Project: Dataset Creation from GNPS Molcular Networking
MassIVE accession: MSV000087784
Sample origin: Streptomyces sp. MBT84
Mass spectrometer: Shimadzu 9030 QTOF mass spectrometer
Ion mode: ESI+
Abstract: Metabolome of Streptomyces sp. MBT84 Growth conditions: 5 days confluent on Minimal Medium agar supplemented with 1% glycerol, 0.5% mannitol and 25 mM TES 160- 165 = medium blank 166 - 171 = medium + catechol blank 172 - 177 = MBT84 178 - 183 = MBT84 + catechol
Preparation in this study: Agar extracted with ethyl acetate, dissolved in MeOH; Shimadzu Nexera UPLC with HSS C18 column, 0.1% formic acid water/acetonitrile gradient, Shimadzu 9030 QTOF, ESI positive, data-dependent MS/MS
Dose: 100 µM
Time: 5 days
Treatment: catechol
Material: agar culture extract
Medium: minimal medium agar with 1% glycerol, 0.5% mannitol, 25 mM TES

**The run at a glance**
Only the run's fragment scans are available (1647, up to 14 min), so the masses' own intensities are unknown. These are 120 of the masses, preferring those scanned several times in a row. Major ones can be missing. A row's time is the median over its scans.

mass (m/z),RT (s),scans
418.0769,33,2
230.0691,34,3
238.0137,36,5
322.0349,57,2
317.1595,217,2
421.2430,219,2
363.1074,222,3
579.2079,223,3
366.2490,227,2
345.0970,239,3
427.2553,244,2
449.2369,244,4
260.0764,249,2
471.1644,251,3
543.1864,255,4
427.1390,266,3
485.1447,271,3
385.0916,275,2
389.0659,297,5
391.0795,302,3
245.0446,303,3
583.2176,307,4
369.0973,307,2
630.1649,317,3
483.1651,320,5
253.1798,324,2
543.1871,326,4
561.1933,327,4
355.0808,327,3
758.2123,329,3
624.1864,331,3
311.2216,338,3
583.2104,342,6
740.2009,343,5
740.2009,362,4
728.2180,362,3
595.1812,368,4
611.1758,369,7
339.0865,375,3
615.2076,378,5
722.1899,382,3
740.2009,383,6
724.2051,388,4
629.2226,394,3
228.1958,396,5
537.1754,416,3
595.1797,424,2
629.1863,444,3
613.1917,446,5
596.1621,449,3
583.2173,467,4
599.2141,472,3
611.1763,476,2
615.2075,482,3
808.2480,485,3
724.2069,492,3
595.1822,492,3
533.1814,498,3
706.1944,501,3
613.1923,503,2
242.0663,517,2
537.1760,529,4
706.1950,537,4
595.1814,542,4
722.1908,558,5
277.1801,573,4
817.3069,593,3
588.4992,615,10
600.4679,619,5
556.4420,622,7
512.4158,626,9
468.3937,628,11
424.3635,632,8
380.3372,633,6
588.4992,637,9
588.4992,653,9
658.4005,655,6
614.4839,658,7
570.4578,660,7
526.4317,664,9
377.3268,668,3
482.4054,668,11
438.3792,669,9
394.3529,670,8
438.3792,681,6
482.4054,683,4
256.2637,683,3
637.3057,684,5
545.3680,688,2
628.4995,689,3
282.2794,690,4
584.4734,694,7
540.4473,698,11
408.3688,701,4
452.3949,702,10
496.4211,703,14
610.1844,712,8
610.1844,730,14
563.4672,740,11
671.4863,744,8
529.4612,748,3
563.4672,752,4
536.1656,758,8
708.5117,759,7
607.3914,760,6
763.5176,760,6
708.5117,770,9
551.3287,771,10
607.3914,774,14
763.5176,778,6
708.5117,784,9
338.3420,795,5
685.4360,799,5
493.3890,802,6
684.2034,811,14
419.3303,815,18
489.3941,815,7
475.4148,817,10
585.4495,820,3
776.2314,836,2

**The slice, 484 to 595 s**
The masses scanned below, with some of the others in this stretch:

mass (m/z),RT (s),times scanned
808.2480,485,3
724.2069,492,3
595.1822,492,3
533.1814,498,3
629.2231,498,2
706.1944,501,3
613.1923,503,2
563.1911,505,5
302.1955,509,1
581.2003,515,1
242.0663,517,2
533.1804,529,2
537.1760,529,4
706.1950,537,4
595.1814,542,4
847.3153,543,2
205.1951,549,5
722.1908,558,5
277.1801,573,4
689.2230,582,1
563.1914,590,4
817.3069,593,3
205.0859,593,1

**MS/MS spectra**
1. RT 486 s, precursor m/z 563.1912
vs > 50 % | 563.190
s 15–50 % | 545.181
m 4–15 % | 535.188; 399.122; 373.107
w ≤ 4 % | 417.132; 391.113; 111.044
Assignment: Formula only (level 4): ion C22H25F2N10O6+; adduct uncertain.
Annotated peaks:
  545.181: C22H23F2N10O5+
  563.190: precursor

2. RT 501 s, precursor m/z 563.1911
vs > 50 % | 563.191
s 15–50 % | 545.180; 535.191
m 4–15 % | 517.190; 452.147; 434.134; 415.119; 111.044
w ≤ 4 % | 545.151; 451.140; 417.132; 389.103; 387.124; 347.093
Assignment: Best ion formula, uncertain: C31H31O10+. Estimated probability 0.72.
Annotated peaks:
  111.044: C6H7O2+
  387.124: C24H19O5+
  389.103: C23H17O6+
  415.119: C25H19O6+
  417.132: C25H21O6+
  451.140: C25H23O8+
  452.147: C25H24O8+•
  545.180: C31H29O9+
  563.191: precursor

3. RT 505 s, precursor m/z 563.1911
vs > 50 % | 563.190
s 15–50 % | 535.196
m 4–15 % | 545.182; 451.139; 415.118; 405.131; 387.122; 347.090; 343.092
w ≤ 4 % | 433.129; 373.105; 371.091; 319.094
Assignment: Composition C31H31O10+; not identified further. Estimated probability 0.97.
Ranked candidates for C31H30O10 [M+H]+:
  Moromycin B, CC1OC2OC3C(C)OC(c4ccc5c(c4O)C(=O)c4ccc6c(c4C5=O)C(=O)CC(C)(O)C6)CC3OC2CC1=O, p=0.16
  Grincamycin L, CC1OC(OC2CCC(c3ccc4c(c3O)C(=O)c3cc5c(c(O)c3C4=O)CC(C)(O)CC5=O)OC2C)C=CC1=O, p=0.11
  something else, p=0.73
Annotated peaks:
  347.090: C21H15O5+
  371.091: C23H15O5+
  387.122: C24H19O5+
  415.118: C25H19O6+
  433.129: C25H21O7+
  451.139: C25H23O8+
  535.196: C30H31O9+
  545.182: C31H29O9+
  563.190: precursor

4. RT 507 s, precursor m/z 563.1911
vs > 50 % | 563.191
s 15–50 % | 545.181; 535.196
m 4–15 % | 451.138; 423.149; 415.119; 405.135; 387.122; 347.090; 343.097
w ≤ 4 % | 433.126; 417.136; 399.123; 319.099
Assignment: Composition C31H31O10+; not identified further. Estimated probability 0.97.
Ranked candidates for C31H30O10 [M+H]+:
  Moromycin B, CC1OC2OC3C(C)OC(c4ccc5c(c4O)C(=O)c4ccc6c(c4C5=O)C(=O)CC(C)(O)C6)CC3OC2CC1=O, p=0.16
  Grincamycin L, CC1OC(OC2CCC(c3ccc4c(c3O)C(=O)c3cc5c(c(O)c3C4=O)CC(C)(O)CC5=O)OC2C)C=CC1=O, p=0.11
  something else, p=0.73
Annotated peaks:
  343.097: C22H15O4+
  347.090: C21H15O5+
  387.122: C24H19O5+
  399.123: C25H19O5+
  415.119: C25H19O6+
  451.138: C25H23O8+
  535.196: C30H31O9+
  545.181: C31H29O9+
  563.191: precursor

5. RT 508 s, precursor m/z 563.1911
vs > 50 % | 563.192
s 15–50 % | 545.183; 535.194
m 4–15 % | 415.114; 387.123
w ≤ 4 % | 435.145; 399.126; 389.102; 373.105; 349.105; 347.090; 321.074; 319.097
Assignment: Composition C31H31O10+; not identified further. Estimated probability 0.97.
Ranked candidates for C31H30O10 [M+H]+:
  Moromycin B, CC1OC2OC3C(C)OC(c4ccc5c(c4O)C(=O)c4ccc6c(c4C5=O)C(=O)CC(C)(O)C6)CC3OC2CC1=O, p=0.16
  Grincamycin L, CC1OC(OC2CCC(c3ccc4c(c3O)C(=O)c3cc5c(c(O)c3C4=O)CC(C)(O)CC5=O)OC2C)C=CC1=O, p=0.11
  something else, p=0.73
Annotated peaks:
  319.097: C20H15O4+
  321.074: C19H13O5+
  347.090: C21H15O5+
  349.105: C21H17O5+
  373.105: C23H17O5+
  387.123: C24H19O5+
  389.102: C23H17O6+
  435.145: C25H23O7+
  535.194: C30H31O9+
  563.192: precursor

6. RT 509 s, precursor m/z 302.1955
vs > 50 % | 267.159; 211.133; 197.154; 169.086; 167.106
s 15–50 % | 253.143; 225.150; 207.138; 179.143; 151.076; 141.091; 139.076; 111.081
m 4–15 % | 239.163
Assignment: C15H28NO5+; most likely C15H24O5 as [M+NH4]+. No structure assigned. Estimated probability 0.98.
Annotated peaks:
  111.081: C7H11O+
  139.076: C8H11O2+
  141.091: C8H13O2+
  151.076: C9H11O2+
  167.106: C10H15O2+
  169.086: C9H13O3+
  179.143: C12H19O+
  197.154: C12H21O2+
  207.138: C13H19O2+
  211.133: C12H19O3+
  239.163: C14H23O3+
  253.143: C14H21O4+
  267.159: C15H23O4+

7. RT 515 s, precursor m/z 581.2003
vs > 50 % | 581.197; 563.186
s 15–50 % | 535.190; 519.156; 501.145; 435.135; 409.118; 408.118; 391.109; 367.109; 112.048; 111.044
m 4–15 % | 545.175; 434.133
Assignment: C26H24F3N10O3+ fits the precursor's mass; [M+H]+ of C26H23F3N10O3. Structure not assigned.
Annotated peaks:
  111.044: C6H7O2+
  367.109: C21H12FN6+
  408.118: C20H13F3N7+
  501.145: C24H17F2N9O2+•
  519.156: C24H19F2N9O3+•
  535.190: C25H22F3N10O+
  545.175: C26H20F3N10O+
  563.186: C26H22F3N10O2+
  581.197: precursor

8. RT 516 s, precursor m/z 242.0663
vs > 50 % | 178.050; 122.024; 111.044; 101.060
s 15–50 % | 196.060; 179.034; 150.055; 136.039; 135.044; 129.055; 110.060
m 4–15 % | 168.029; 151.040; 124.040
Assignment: C10H12NO6+; most likely C10H11NO6 as [M+H]+. No structure assigned. Estimated probability 0.82.
Annotated peaks:
  101.060: C5H9O2+
  110.060: C6H8NO+
  111.044: C6H7O2+
  122.024: C6H4NO2+
  124.040: C6H6NO2+
  129.055: C6H9O3+
  135.044: C8H7O2+
  136.039: C7H6NO2+
  150.055: C8H8NO2+
  151.040: C8H7O3+
  168.029: C7H6NO4+
  178.050: C9H8NO3+
  179.034: C9H7O4+
  196.060: C9H10NO4+

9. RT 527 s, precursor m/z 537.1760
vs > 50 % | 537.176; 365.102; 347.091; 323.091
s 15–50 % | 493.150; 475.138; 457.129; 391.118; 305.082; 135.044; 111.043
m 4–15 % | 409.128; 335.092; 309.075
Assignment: Composition C29H29O10+; not identified further. Estimated probability 1.00.
Annotated peaks:
  111.043: C6H7O2+
  135.044: C8H7O2+
  309.075: C18H13O5+
  323.091: C19H15O5+
  335.092: C20H15O5+
  347.091: C21H15O5+
  365.102: C21H17O6+
  391.118: C23H19O6+
  409.128: C23H21O7+
  457.129: C27H21O7+
  475.138: C27H23O8+
  493.150: C27H25O9+
  537.176: precursor

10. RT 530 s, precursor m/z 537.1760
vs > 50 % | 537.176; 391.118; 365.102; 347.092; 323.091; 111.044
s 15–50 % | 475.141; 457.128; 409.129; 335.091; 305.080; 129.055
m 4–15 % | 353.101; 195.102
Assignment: Composition C29H29O10+; not identified further. Estimated probability 1.00.
Annotated peaks:
  111.044: C6H7O2+
  129.055: C6H9O3+
  195.102: C11H15O3+
  305.080: C19H13O4+
  323.091: C19H15O5+
  335.091: C20H15O5+
  347.092: C21H15O5+
  353.101: C20H17O6+
  365.102: C21H17O6+
  391.118: C23H19O6+
  409.129: C23H21O7+
  457.128: C27H21O7+
  537.176: precursor

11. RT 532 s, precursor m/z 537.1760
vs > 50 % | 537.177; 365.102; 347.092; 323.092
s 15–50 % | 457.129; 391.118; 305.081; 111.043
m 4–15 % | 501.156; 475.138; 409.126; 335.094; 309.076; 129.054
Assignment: Composition C29H29O10+; not identified further. Estimated probability 1.00.
Annotated peaks:
  111.043: C6H7O2+
  129.054: C6H9O3+
  305.081: C19H13O4+
  309.076: C18H13O5+
  323.092: C19H15O5+
  347.092: C21H15O5+
  365.102: C21H17O6+
  391.118: C23H19O6+
  409.126: C23H21O7+
  457.129: C27H21O7+
  475.138: C27H23O8+
  501.156: C29H25O8+
  537.177: precursor

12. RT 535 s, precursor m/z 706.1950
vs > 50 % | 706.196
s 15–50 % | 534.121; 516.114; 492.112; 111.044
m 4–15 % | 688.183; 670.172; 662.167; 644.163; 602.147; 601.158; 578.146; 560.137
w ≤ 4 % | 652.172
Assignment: Ion C26H31F3N7O13+; neutral C26H30F3N7O13, RDBE 14; structure open.
Annotated peaks:
  111.044: C6H7O2+
  644.163: C25H28F2N5O13+
  652.172: C24H29F3N5O13+
  662.167: C24H27F3N7O12+
  670.172: C26H27F3N7O11+
  688.183: C26H29F3N7O12+
  706.196: precursor

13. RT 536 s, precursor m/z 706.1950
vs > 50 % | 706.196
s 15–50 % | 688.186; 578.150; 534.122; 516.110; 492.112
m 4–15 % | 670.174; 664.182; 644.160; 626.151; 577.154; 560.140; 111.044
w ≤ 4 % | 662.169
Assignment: Formula only (level 4): ion C30H35F3NO15+; adduct uncertain.
Annotated peaks:
  516.110: C22H21F3NO10+
  626.151: C27H29FNO15+
  644.160: C28H29F3NO13+
  662.169: C28H31F3NO14+
  664.182: C28H33F3NO14+
  670.174: C30H31F3NO13+
  688.186: C30H33F3NO14+
  706.196: precursor

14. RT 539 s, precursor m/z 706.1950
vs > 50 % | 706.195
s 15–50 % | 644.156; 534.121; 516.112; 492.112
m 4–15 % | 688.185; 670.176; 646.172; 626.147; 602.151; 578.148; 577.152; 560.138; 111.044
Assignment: Level 4: C30H35F3NO15+.
Annotated peaks:
  111.044: C6H7O2+
  516.112: C22H21F3NO10+
  534.121: C22H23F3NO11+
  560.138: C24H25F3NO11+
  577.152: C25H28F3O12+
  602.151: C25H29FNO15+
  626.147: C28H27F3NO12+
  644.156: C28H29F3NO13+
  646.172: C28H31F3NO13+
  670.176: C30H31F3NO13+
  688.185: C30H33F3NO14+
  706.195: precursor

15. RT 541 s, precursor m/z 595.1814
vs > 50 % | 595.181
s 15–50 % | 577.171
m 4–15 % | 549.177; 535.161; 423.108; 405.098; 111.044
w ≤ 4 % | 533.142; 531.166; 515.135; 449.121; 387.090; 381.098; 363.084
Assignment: C31H31O12+; most likely C31H30O12 as [M+H]+. No structure assigned. Estimated probability 0.87.
Annotated peaks:
  111.044: C6H7O2+
  381.098: C21H17O7+
  387.090: C16H19O11+
  405.098: C23H17O7+
  423.108: C23H19O8+
  515.135: C29H23O9+
  531.166: C30H27O9+
  533.142: C29H25O10+
  535.161: C29H27O10+
  549.177: C30H29O10+
  577.171: C31H29O11+
  595.181: precursor

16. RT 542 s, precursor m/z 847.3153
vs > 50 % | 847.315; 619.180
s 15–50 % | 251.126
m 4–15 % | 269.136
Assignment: C43H52NaO16+; most likely C43H52O16 as [M+Na]+. No structure assigned. Estimated probability 0.98.
Ranked candidates for C43H52O16 [M+Na]+:
  Himalomycin A, CC1OC2OC3C(C)OC(c4ccc5c(c4O)C(=O)c4ccc(CC(C)(CC(=O)O)OC6CCC(OC7CCC(O)C(C)O7)C(C)O6)c(O)c4C5=O)CC3OC2CC1=O, p=0.15
  Saquayamycin J, CC1OC2OC3C(C)OC(c4ccc5c(c4O)C(=O)C4=C(C5=O)C5(O)C(=O)CC(C)(OC6CCC(OC7CCC(O)C(C)O7)C(C)O6)CC5(O)C=C4)CC3OC2CC1=O, p=0.06
  something else, p=0.79
Annotated peaks:
  251.126: C12H20NaO4+
  269.136: C12H22NaO5+
  847.315: precursor

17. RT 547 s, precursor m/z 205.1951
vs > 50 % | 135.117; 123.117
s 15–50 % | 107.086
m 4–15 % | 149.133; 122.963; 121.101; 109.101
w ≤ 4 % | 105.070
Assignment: Composition C15H25+; not identified further. Estimated probability 1.00.
Annotated peaks:
  107.086: C8H11+
  109.101: C8H13+
  121.101: C9H13+
  123.117: C9H15+
  135.117: C10H15+
  149.133: C11H17+

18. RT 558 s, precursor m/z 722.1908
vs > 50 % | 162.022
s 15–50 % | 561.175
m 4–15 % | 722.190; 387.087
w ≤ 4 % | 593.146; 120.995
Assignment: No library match. No confident formula.

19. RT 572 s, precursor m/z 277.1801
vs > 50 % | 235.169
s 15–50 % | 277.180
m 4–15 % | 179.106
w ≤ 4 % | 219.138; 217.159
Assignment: Composition C17H25O3+; not identified further. Estimated probability 0.99.
Annotated peaks:
  179.106: C11H15O2+
  235.169: C15H23O2+
  277.180: precursor

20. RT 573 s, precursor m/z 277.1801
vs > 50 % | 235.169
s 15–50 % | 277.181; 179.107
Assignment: Composition C17H25O3+; not identified further. Estimated probability 0.99.
Annotated peaks:
  179.107: C11H15O2+
  235.169: C15H23O2+
  277.181: precursor

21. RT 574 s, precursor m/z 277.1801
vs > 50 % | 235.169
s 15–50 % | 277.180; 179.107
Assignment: C17H25O3+; most likely C17H24O3 as [M+H]+. No structure assigned. Estimated probability 0.74.
Ranked candidates for C17H24O3 [M+H]+:
  (3,6-ditert-butyl-2-formylphenyl) acetate, CC(=O)Oc1c(C(C)(C)C)ccc(C(C)(C)C)c1C=O, p=0.09
  (2,6-ditert-butyl-4-formylphenyl) acetate, CC(=O)Oc1c(C(C)(C)C)cc(C=O)cc1C(C)(C)C, p=0.04
  CC(=O)OC=C1C=C(C(C)(C)C)C(=O)C(C(C)(C)C)=C1, p=0.03
  something else, p=0.84
Annotated peaks:
  179.107: C11H15O2+
  235.169: C15H23O2+
  277.180: precursor

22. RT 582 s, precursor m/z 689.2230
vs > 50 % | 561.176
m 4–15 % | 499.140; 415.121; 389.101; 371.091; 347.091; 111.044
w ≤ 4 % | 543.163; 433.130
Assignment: Best ion formula, uncertain: C37H37O13+. Estimated probability 0.51.
Annotated peaks:
  111.044: C6H7O2+
  347.091: C21H15O5+
  371.091: C23H15O5+
  389.101: C23H17O6+
  499.140: C29H23O8+
  561.176: C31H29O10+

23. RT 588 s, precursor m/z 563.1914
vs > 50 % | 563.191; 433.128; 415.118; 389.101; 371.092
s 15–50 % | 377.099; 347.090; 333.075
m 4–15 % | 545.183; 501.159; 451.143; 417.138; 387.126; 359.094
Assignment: Composition C31H31O10+; not identified further. Estimated probability 0.95.
Annotated peaks:
  333.075: C20H13O5+
  347.090: C21H15O5+
  371.092: C23H15O5+
  389.101: C23H17O6+
  415.118: C25H19O6+
  433.128: C25H21O7+
  563.191: precursor

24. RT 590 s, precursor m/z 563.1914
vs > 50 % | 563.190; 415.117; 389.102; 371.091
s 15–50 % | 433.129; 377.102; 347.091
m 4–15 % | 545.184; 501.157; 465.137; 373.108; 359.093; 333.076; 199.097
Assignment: Composition C31H31O10+; not identified further. Estimated probability 0.95.
Annotated peaks:
  199.097: C10H15O4+
  333.076: C20H13O5+
  347.091: C21H15O5+
  371.091: C23H15O5+
  373.108: C23H17O5+
  377.102: C22H17O6+
  389.102: C23H17O6+
  415.117: C25H19O6+
  433.129: C25H21O7+
  563.190: precursor

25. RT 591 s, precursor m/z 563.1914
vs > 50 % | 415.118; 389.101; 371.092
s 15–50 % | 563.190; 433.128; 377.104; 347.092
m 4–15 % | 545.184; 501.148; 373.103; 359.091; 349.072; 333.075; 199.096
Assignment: Composition C31H31O10+; not identified further. Estimated probability 0.95.
Annotated peaks:
  199.096: C10H15O4+
  333.075: C20H13O5+
  347.092: C21H15O5+
  349.072: C20H13O6+
  359.091: C22H15O5+
  371.092: C23H15O5+
  389.101: C23H17O6+
  415.118: C25H19O6+
  433.128: C25H21O7+
  563.190: precursor

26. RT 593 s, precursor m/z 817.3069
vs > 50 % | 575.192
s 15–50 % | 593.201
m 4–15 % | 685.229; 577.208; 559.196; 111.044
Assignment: Best ion formula, uncertain: C44H49O15+. Estimated probability 0.85.
Ranked candidates:
  COc1c(C2CC3OC4CC(=O)C(C)OC4OC3C(C)O2)ccc2c1C(=O)c1cc3c(c(O)c1C2=O)CC(C)(OC1CCC(OC2C=CC(=O)C(C)O2)C(C)O1)CC3=O as [M+H]+ (in silico), p=0.07
  COc1c(C2CC3OC4CC(=O)C(C)OC4OC3C(C)O2)ccc2c1C(=O)C1=C(C2=O)C2(O)C(=O)CC(C)(OC3CCC(OC4C=CC(=O)C(C)O4)C(C)O3)CC2(O)C=C1 as [M+H-H2O]+ (in silico), p=0.03
  something else, p=0.90
Annotated peaks:
  111.044: C6H7O2+
  559.196: C32H31O9+
  575.192: C32H31O10+
  577.208: C32H33O10+
  593.201: C32H33O11+
  685.229: C38H37O12+

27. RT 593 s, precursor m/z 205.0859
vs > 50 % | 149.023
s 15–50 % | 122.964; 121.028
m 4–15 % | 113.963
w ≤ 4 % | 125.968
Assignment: Composition C12H13O3+; not identified further. Estimated probability 1.00.
Annotated peaks:
  121.028: C7H5O2+
  149.023: C8H5O3+

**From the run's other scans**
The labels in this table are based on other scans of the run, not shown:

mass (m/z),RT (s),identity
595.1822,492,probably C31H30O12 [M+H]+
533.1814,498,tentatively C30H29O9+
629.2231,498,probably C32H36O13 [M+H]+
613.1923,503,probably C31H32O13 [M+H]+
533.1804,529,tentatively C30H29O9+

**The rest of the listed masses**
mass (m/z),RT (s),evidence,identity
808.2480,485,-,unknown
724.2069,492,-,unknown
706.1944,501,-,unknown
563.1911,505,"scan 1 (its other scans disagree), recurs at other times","C22H25F2N10O6+ (perhaps background, or a peak's tail)"
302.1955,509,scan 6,probably C15H24O5 [M+NH4]+
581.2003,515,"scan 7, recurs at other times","probably C26H23F3N10O3 [M+H]+ (perhaps background, or a peak's tail)"
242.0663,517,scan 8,probably C10H11NO6 [M+H]+
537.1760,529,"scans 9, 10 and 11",C29H29O10+
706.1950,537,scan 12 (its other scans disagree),C26H31F3N7O13+
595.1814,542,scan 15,probably C31H30O12 [M+H]+
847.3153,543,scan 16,probably C43H52O16 [M+Na]+
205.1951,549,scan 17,C15H25+
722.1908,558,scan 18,unknown
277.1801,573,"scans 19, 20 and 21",probably C17H24O3 [M+H]+
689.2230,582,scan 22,tentatively C37H37O13+
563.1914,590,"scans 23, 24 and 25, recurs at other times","C31H31O10+ (perhaps background, or a peak's tail)"
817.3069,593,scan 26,tentatively C44H49O15+
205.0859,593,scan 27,C12H13O3+